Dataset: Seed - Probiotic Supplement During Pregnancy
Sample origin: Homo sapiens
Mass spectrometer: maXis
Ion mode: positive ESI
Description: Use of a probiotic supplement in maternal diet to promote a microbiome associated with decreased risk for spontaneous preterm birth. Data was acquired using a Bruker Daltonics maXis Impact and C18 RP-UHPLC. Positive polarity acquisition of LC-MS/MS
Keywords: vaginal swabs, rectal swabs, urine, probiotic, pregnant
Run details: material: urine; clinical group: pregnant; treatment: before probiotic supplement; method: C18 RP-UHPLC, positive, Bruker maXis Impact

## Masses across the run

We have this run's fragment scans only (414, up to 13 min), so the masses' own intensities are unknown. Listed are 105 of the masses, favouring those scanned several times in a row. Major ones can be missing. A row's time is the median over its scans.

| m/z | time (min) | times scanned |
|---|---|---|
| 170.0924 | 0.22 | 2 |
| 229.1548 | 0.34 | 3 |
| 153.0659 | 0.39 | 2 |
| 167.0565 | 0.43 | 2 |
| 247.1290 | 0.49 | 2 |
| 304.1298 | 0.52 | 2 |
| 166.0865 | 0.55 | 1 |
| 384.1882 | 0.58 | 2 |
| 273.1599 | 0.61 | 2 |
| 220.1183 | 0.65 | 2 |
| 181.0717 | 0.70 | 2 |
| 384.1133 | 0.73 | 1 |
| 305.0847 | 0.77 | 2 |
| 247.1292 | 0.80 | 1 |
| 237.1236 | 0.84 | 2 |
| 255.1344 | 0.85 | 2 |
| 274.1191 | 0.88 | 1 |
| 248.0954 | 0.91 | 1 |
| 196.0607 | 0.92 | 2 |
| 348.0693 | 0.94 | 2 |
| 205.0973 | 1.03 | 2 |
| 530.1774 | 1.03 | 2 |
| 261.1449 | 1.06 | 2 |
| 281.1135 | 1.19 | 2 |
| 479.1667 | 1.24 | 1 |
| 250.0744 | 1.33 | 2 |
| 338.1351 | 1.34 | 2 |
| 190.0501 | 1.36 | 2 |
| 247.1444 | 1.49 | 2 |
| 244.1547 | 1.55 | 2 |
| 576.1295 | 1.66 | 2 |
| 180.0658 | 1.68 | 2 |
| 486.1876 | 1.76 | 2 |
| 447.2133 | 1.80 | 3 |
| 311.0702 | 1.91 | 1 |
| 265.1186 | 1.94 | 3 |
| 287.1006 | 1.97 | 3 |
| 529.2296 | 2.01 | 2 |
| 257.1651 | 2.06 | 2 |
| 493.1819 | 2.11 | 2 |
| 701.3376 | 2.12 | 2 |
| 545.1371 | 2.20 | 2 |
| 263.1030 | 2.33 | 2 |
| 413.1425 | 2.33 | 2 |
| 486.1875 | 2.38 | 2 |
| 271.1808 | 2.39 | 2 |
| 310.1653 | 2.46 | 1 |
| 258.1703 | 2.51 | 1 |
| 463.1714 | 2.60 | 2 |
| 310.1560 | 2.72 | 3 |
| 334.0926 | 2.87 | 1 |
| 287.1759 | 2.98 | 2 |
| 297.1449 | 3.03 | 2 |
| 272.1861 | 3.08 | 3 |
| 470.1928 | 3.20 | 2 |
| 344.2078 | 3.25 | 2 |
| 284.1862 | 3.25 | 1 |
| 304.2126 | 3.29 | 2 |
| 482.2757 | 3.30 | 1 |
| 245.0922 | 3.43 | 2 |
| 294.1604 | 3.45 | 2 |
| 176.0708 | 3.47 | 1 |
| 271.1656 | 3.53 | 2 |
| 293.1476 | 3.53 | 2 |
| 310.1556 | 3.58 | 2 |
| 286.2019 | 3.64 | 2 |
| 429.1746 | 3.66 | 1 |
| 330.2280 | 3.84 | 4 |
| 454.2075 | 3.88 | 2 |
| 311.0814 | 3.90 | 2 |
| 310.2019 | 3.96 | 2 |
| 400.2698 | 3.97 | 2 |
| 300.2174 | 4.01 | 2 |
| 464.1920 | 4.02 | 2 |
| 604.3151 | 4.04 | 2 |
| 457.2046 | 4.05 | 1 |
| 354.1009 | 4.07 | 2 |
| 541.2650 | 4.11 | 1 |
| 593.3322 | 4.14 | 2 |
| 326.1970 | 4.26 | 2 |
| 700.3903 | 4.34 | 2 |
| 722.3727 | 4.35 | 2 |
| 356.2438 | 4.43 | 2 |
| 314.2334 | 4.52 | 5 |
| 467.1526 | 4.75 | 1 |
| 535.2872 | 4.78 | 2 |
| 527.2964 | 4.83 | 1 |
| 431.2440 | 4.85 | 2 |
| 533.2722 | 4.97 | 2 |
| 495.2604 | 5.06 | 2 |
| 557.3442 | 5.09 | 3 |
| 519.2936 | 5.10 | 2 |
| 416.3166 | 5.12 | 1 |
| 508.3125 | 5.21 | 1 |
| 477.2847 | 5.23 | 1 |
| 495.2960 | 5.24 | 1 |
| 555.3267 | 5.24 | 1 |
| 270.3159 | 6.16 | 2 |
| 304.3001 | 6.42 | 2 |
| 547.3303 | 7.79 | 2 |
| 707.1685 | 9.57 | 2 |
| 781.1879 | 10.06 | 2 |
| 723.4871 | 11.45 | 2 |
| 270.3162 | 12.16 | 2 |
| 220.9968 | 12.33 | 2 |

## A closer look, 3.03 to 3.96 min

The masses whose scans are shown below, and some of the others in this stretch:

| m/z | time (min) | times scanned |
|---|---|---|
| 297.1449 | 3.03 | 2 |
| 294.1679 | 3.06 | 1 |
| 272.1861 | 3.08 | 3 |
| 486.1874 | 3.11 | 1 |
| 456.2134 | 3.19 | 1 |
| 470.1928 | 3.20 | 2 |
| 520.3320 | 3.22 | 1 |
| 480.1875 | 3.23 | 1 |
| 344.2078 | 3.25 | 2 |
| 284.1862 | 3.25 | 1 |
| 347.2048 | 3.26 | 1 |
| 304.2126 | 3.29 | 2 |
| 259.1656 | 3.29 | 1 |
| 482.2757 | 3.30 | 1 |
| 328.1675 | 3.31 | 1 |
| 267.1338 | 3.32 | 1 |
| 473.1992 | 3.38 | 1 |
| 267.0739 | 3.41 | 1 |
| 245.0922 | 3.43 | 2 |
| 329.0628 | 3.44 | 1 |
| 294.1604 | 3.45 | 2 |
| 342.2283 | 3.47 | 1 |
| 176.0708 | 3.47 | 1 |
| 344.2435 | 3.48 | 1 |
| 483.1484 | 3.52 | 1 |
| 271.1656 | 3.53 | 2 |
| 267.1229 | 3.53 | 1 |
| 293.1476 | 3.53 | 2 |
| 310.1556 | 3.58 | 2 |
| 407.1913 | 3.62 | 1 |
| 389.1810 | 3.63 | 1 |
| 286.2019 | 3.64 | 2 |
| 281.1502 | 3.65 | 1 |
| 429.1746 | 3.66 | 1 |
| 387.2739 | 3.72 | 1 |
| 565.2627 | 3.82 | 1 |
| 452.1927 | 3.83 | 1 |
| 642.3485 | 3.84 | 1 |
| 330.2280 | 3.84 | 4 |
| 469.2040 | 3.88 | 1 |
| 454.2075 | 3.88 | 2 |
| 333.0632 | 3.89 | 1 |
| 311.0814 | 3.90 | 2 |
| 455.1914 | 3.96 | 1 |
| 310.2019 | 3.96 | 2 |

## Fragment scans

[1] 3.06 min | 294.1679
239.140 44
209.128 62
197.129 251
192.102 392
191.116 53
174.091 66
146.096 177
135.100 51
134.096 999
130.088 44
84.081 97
The ion is C14H25NNaO4+. Confidence 0.96. Class: Fatty Acyls. Another ion of the same compound would help confirm this.
Peak assignments: 84.081 C5H10N+ | 134.096 C9H12N+ | 146.096 C10H12N+ | 174.091 C11H12NO+ | 192.102 C11H14NO2+

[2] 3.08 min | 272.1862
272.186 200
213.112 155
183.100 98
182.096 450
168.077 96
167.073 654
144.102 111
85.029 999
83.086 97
CAR 7:1, C14H25NO4, [M+H]+; acylcarnitine by its class-specific fragments. The chain is known only by its carbons and double bonds.
Peak assignments: 83.086 C6H11+ | 85.029 C4H5O2+ | 144.102 C7H14NO2+ | 213.112 C11H17O4+ loss of C3H9N | 272.186 precursor

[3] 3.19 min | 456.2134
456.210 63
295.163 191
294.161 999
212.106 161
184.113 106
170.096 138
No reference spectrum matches. Formula: undetermined. Losses from the precursor: C6H10O5 to 294.161. Small ions: 170.096 C12H12N+.

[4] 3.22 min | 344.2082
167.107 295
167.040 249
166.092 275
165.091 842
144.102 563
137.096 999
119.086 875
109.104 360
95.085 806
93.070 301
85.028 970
Fragments are those of a acylcarnitine. Mass fits CAR 10:2;O2, C17H29NO6, as [M+H]+. The places of the oxygens and of any double bond are not determined.
Peak assignments: 85.028 C4H5O2+ | 93.070 C7H9+ | 95.085 C7H11+ | 119.086 C9H11+ | 137.096 C9H13O+ | 144.102 C7H14NO2+ | 165.091 C10H13O2+ | 167.107 C10H15O2+

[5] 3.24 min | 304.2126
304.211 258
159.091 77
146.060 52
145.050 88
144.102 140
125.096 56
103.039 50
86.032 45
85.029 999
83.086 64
[M+H]+ of CAR 8:0;O, C15H29NO5 (rule-based lipid annotation). Only the carbons, unsaturation and extra oxygens of the chain are known.
Peak assignments: 83.086 C6H11+ | 85.029 C4H5O2+ | 103.039 C4H7O3+ | 125.096 C8H13O+ | 144.102 C7H14NO2+ | 145.050 C6H9O4+ | 146.060 C9H8NO+ | 304.211 precursor

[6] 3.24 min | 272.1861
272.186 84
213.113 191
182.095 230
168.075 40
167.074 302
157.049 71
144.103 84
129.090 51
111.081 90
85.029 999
Lipid: CAR 7:1 (C14H25NO4, [M+H]+).
Peak assignments: 85.029 C4H5O2+ | 111.081 C7H11O+ | 144.103 C7H14NO2+ | 213.113 C11H17O4+ loss of C3H9N | 272.186 precursor

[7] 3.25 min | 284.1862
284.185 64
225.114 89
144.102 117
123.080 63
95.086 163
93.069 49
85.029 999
The ion is C15H26NO4+. Confidence 1.00. Class: Fatty Acyls.
Peak assignments: 85.029 C4H5O2+ | 93.069 C7H9+ | 95.086 C7H11+ | 123.080 C8H11O+ | 144.102 C7H14NO2+ | 284.185 precursor

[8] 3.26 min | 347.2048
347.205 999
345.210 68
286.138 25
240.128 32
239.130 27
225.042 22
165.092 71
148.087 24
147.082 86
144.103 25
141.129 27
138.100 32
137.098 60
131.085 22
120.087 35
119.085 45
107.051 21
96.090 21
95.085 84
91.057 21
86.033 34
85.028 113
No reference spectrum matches. Formula: undetermined. Small ions: 131.085 C10H11+, 119.085 C9H11+, 95.085 C7H11+, 85.028 C4H5O2+.

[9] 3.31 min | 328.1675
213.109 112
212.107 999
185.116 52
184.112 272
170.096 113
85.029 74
Best ion formula, uncertain: C18H22N3O3+. Confidence 0.74.
Peak assignments: 85.029 C4H5O2+ | 170.096 C12H12N+ | 184.112 C13H14N+ | 212.107 C14H14NO+

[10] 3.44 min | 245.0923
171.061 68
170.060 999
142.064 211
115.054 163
Likely formula C13H12N2O3 ([M+H]+, ion C13H13N2O3+). Confidence 1.00. Class: Carboxylic acids and derivatives.
Peak assignments: 115.054 C9H7+ | 170.060 C11H8NO+ loss of C2H5NO2

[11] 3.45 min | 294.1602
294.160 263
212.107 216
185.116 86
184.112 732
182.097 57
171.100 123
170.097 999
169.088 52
[M+H]+, C18H19N3O, c1cccc2c3c(n(C)c12)CCC(Cn1ccnc1C)C3=O, ondansetron [level 2] Regioisomers cannot be ruled out by MS2. (Indoles and derivatives).
Peak assignments: 170.097 C12H12N+ | 182.097 C13H12N+ | 184.112 C13H14N+ | 212.107 C14H14NO+ (piece *CC1CCc2c(c3ccccc3n2C)C1=O) | 294.160 precursor

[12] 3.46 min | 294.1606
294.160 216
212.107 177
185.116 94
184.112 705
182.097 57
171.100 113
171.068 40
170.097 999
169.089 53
[M+H]+ of ondansetron (C18H19N3O); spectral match. Cc1nccn1CC1CCc2c(c3ccccc3n2C)C1=O A positional isomer or stereoisomer could give the same spectrum. Class: Indoles and derivatives.
Peak assignments: 170.097 C12H12N+ | 182.097 C13H12N+ | 184.112 C13H14N+ | 212.107 C14H14NO+ (piece *CC1CCc2c(c3ccccc3n2C)C1=O) | 294.160 precursor

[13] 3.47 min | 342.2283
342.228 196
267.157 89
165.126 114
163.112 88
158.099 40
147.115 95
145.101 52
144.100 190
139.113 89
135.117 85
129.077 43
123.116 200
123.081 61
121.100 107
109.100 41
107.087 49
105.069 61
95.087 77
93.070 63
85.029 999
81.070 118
The ion is C18H32NO5+. This scan alone may not settle the call. Confidence 0.98.
Peak assignments: 81.070 C6H9+ | 85.029 C4H5O2+ | 93.070 C7H9+ | 105.069 C8H9+ | 121.100 C9H13+ | 123.081 C8H11O+ | 123.116 C9H15+ | 135.117 C10H15+ | 139.113 C9H15O+ | 163.112 C11H15O+ | 342.228 precursor

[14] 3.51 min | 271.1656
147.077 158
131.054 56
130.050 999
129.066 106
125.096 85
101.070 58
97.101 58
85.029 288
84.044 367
Likely formula C13H22N2O4 ([M+H]+, ion C13H23N2O4+). Confidence 0.94. Class: Carboxylic acids and derivatives.
Peak assignments: 84.044 C4H6NO+ | 85.029 C4H5O2+ | 97.101 C7H13+ | 101.070 C4H9N2O+ | 125.096 C8H13O+ | 129.066 C5H9N2O2+ | 130.050 C5H8NO3+ | 147.077 C5H11N2O3+

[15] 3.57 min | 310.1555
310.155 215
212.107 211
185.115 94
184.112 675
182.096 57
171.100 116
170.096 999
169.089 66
Likely formula C18H19N3O2 ([M+H]+, ion C18H20N3O2+). Confidence 0.97. Class: Indoles and derivatives.
Ranked candidates for C18H19N3O2 [M+H]+: Cn1c2c(c3ccccc31)C(=O)C(Cn1ccnc1CO)CC2 (in silico), p=0.15 | Cc1n(CC2CCc3c(c4ccccc4n3C)C2=O)cc[n+]1[O-], p=0.10 | CC1=NC=C[N+]1([O-])CC1CCc2c(c3ccccc3n2C)C1=O, p=0.06 | not listed, p=0.69
Peak assignments: 170.096 C12H12N+ | 182.096 C13H12N+ | 184.112 C13H14N+ | 212.107 C14H14NO+ loss of C4H6N2O | 310.155 precursor

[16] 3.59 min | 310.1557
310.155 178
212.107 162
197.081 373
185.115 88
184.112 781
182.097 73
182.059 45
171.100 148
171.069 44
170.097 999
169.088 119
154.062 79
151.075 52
Likely formula C18H19N3O2 ([M+H]+, ion C18H20N3O2+). Confidence 0.97. Class: Indoles and derivatives.
Ranked candidates for C18H19N3O2 [M+H]+: Cn1c2c(c3ccccc31)C(=O)C(Cn1ccnc1CO)CC2 (in silico), p=0.15 | Cc1n(CC2CCc3c(c4ccccc4n3C)C2=O)cc[n+]1[O-], p=0.10 | CC1=NC=C[N+]1([O-])CC1CCc2c(c3ccccc3n2C)C1=O, p=0.06 | not listed, p=0.69
Peak assignments: 151.075 C9H11O2+ | 169.088 C12H11N+• | 170.097 C12H12N+ | 182.097 C13H12N+ | 184.112 C13H14N+ | 212.107 C14H14NO+ loss of C4H6N2O | 310.155 precursor

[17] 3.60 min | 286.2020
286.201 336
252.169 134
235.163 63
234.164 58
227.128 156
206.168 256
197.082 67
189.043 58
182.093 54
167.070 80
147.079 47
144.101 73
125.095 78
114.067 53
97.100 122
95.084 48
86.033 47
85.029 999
CAR 8:1, C15H27NO4, [M+H]+; acylcarnitine by its class-specific fragments. Double-bond position and branching are not determined.
Peak assignments: 85.029 C4H5O2+ | 144.101 C7H14NO2+ | 206.168 C14H22O+• | 227.128 C12H19O4+ loss of C3H9N | 286.201 precursor

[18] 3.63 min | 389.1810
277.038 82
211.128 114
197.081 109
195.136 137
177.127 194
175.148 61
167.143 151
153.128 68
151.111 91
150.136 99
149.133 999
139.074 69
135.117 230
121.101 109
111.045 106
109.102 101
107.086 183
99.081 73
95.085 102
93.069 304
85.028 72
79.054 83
The ion is C18H29O9+. Confidence 0.91.
Peak assignments: 79.054 C6H7+ | 85.028 C4H5O2+ | 93.069 C7H9+ | 95.085 C7H11+ | 99.081 C6H11O+ | 107.086 C8H11+ | 111.045 C6H7O2+ | 121.101 C9H13+ | 135.117 C10H15+ | 149.133 C11H17+ | 153.128 C10H17O+ | 167.143 C11H19O+ | 175.148 C13H19+ | 177.127 C12H17O+ | 197.081 C10H13O4+

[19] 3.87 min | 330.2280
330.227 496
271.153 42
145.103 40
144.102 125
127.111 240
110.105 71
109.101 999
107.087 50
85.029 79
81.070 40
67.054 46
The ion is C17H32NO5+. Confidence 0.91.
Peak assignments: 67.054 C5H7+ | 81.070 C6H9+ | 85.029 C4H5O2+ | 109.101 C8H13+ | 127.111 C8H15O+ | 144.102 C7H14NO2+ | 271.153 C14H23O5+ loss of C3H9N | 330.227 precursor

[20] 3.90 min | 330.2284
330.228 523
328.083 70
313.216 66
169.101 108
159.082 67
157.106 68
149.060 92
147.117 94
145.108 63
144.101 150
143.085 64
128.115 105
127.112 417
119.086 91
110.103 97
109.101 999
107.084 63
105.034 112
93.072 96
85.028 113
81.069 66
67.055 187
The ion is C17H32NO5+. Confidence 0.91.
Peak assignments: 67.055 C5H7+ | 85.028 C4H5O2+ | 105.034 C7H5O+ | 109.101 C8H13+ | 119.086 C9H11+ | 127.112 C8H15O+ | 143.085 C11H11+ | 144.101 C7H14NO2+ | 147.117 C11H15+ | 149.060 C9H9O2+ | 169.101 C13H13+ | 330.228 precursor

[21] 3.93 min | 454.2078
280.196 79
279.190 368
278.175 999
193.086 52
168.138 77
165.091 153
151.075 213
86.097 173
Likely formula C22H31NO9 ([M+H]+, ion C22H32NO9+). Confidence 0.89. Class: Organooxygen compounds. This scan alone may not settle the call.
Ranked candidates for C22H31NO9 [M+H]+: O=C(O)C1OC(Oc2cc(CCCCC(=O)N3CCCCC3)ccc2O)C(O)C(O)C1O (in silico), p=0.07 | O=C(O)C1OC(Oc2ccc(CCCCC(=O)N3CCCCC3)cc2O)C(O)C(O)C1O (in silico), p=0.06 | not listed, p=0.87
Peak assignments: 86.097 C5H12N+ | 151.075 C9H11O2+ | 165.091 C10H13O2+ | 168.138 C10H18NO+ | 193.086 C11H13O3+ | 278.175 C16H24NO3+

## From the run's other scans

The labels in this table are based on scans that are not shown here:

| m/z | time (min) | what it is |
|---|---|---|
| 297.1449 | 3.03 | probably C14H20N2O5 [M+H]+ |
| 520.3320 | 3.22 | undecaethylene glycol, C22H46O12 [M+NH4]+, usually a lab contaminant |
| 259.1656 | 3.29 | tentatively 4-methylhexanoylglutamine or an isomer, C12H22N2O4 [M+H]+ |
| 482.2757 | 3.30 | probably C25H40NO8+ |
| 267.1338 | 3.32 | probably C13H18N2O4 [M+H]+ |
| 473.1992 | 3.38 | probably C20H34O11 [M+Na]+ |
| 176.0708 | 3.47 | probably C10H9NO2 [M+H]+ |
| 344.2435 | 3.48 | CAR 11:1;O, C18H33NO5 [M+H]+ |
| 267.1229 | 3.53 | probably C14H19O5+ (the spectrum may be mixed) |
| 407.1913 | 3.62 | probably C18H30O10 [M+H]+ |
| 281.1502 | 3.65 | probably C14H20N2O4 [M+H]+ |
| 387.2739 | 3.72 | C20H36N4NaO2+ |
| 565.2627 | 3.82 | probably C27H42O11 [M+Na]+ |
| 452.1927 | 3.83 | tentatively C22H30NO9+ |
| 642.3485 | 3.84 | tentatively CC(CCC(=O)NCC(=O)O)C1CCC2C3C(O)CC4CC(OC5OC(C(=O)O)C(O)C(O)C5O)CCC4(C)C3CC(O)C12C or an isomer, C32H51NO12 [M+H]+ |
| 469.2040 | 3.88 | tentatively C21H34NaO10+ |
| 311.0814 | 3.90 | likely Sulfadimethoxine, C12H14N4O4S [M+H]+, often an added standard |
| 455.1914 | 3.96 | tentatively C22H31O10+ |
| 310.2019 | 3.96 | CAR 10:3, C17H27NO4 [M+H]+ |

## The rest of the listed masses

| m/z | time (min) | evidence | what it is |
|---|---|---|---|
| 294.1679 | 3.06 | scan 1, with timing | probably [M+Na]+ of the molecule that gives 272.1861 (CAR 7:1) |
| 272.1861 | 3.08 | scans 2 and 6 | CAR 7:1, C14H25NO4 [M+H]+ |
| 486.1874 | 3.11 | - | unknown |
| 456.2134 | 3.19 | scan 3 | unknown |
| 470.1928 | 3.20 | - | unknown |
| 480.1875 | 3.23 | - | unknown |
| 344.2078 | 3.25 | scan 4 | CAR 10:2;O2, C17H29NO6 [M+H]+ |
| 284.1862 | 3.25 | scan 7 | C15H26NO4+ |
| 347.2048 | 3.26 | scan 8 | unknown |
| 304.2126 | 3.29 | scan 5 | CAR 8:0;O, C15H29NO5 [M+H]+ |
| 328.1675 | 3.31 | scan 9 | tentatively C18H22N3O3+ |
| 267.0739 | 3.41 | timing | probably [M+Na]+ of the molecule that gives 245.0922 (C13H12N2O3) |
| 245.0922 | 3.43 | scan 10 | probably C13H12N2O3 [M+H]+ |
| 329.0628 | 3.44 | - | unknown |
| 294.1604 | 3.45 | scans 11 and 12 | putatively ondansetron, C18H19N3O [M+H]+ |
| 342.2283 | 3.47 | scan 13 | probably C18H32NO5+ |
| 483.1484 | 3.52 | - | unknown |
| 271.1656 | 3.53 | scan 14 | probably C13H22N2O4 [M+H]+ |
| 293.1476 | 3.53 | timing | probably [M+Na]+ of the molecule that gives 271.1656 (C13H22N2O4) |
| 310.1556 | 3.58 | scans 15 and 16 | probably C18H19N3O2 [M+H]+ |
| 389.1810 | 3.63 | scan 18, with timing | probably [M+H-H2O]+ of the molecule that gives 407.1913 (C18H30O10) |
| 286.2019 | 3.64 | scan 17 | CAR 8:1, C15H27NO4 [M+H]+ |
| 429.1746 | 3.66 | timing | probably [M+Na]+ of the molecule that gives 407.1913 (C18H30O10) |
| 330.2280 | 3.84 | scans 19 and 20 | C17H32NO5+ |
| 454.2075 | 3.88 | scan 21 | probably C22H31NO9 [M+H]+ |
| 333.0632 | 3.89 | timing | probably [M+Na]+ of the molecule that gives 311.0814 (likely Sulfadimethoxine), often an added standard |

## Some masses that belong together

- At 3.08 min, 2 masses probably come from one molecule, CAR 7:1 (C14H25NO4): 272.1861 [M+H]+ and 294.1679 [M+Na]+.
- At 3.43 min, 2 masses probably come from one molecule, C13H12N2O3: 245.0922 [M+H]+ and 267.0739 [M+Na]+.
- At 3.53 min, 2 masses probably come from one molecule, C13H22N2O4: 271.1656 [M+H]+ and 293.1476 [M+Na]+.
- At 3.62 min, 3 masses probably come from one molecule, C18H30O10: 407.1913 [M+H]+, 429.1746 [M+Na]+ and 389.1810 [M+H-H2O]+.
- At 3.90 min, 2 masses probably come from one molecule, likely Sulfadimethoxine (C12H14N4O4S), often an added standard: 311.0814 [M+H]+ and 333.0632 [M+Na]+.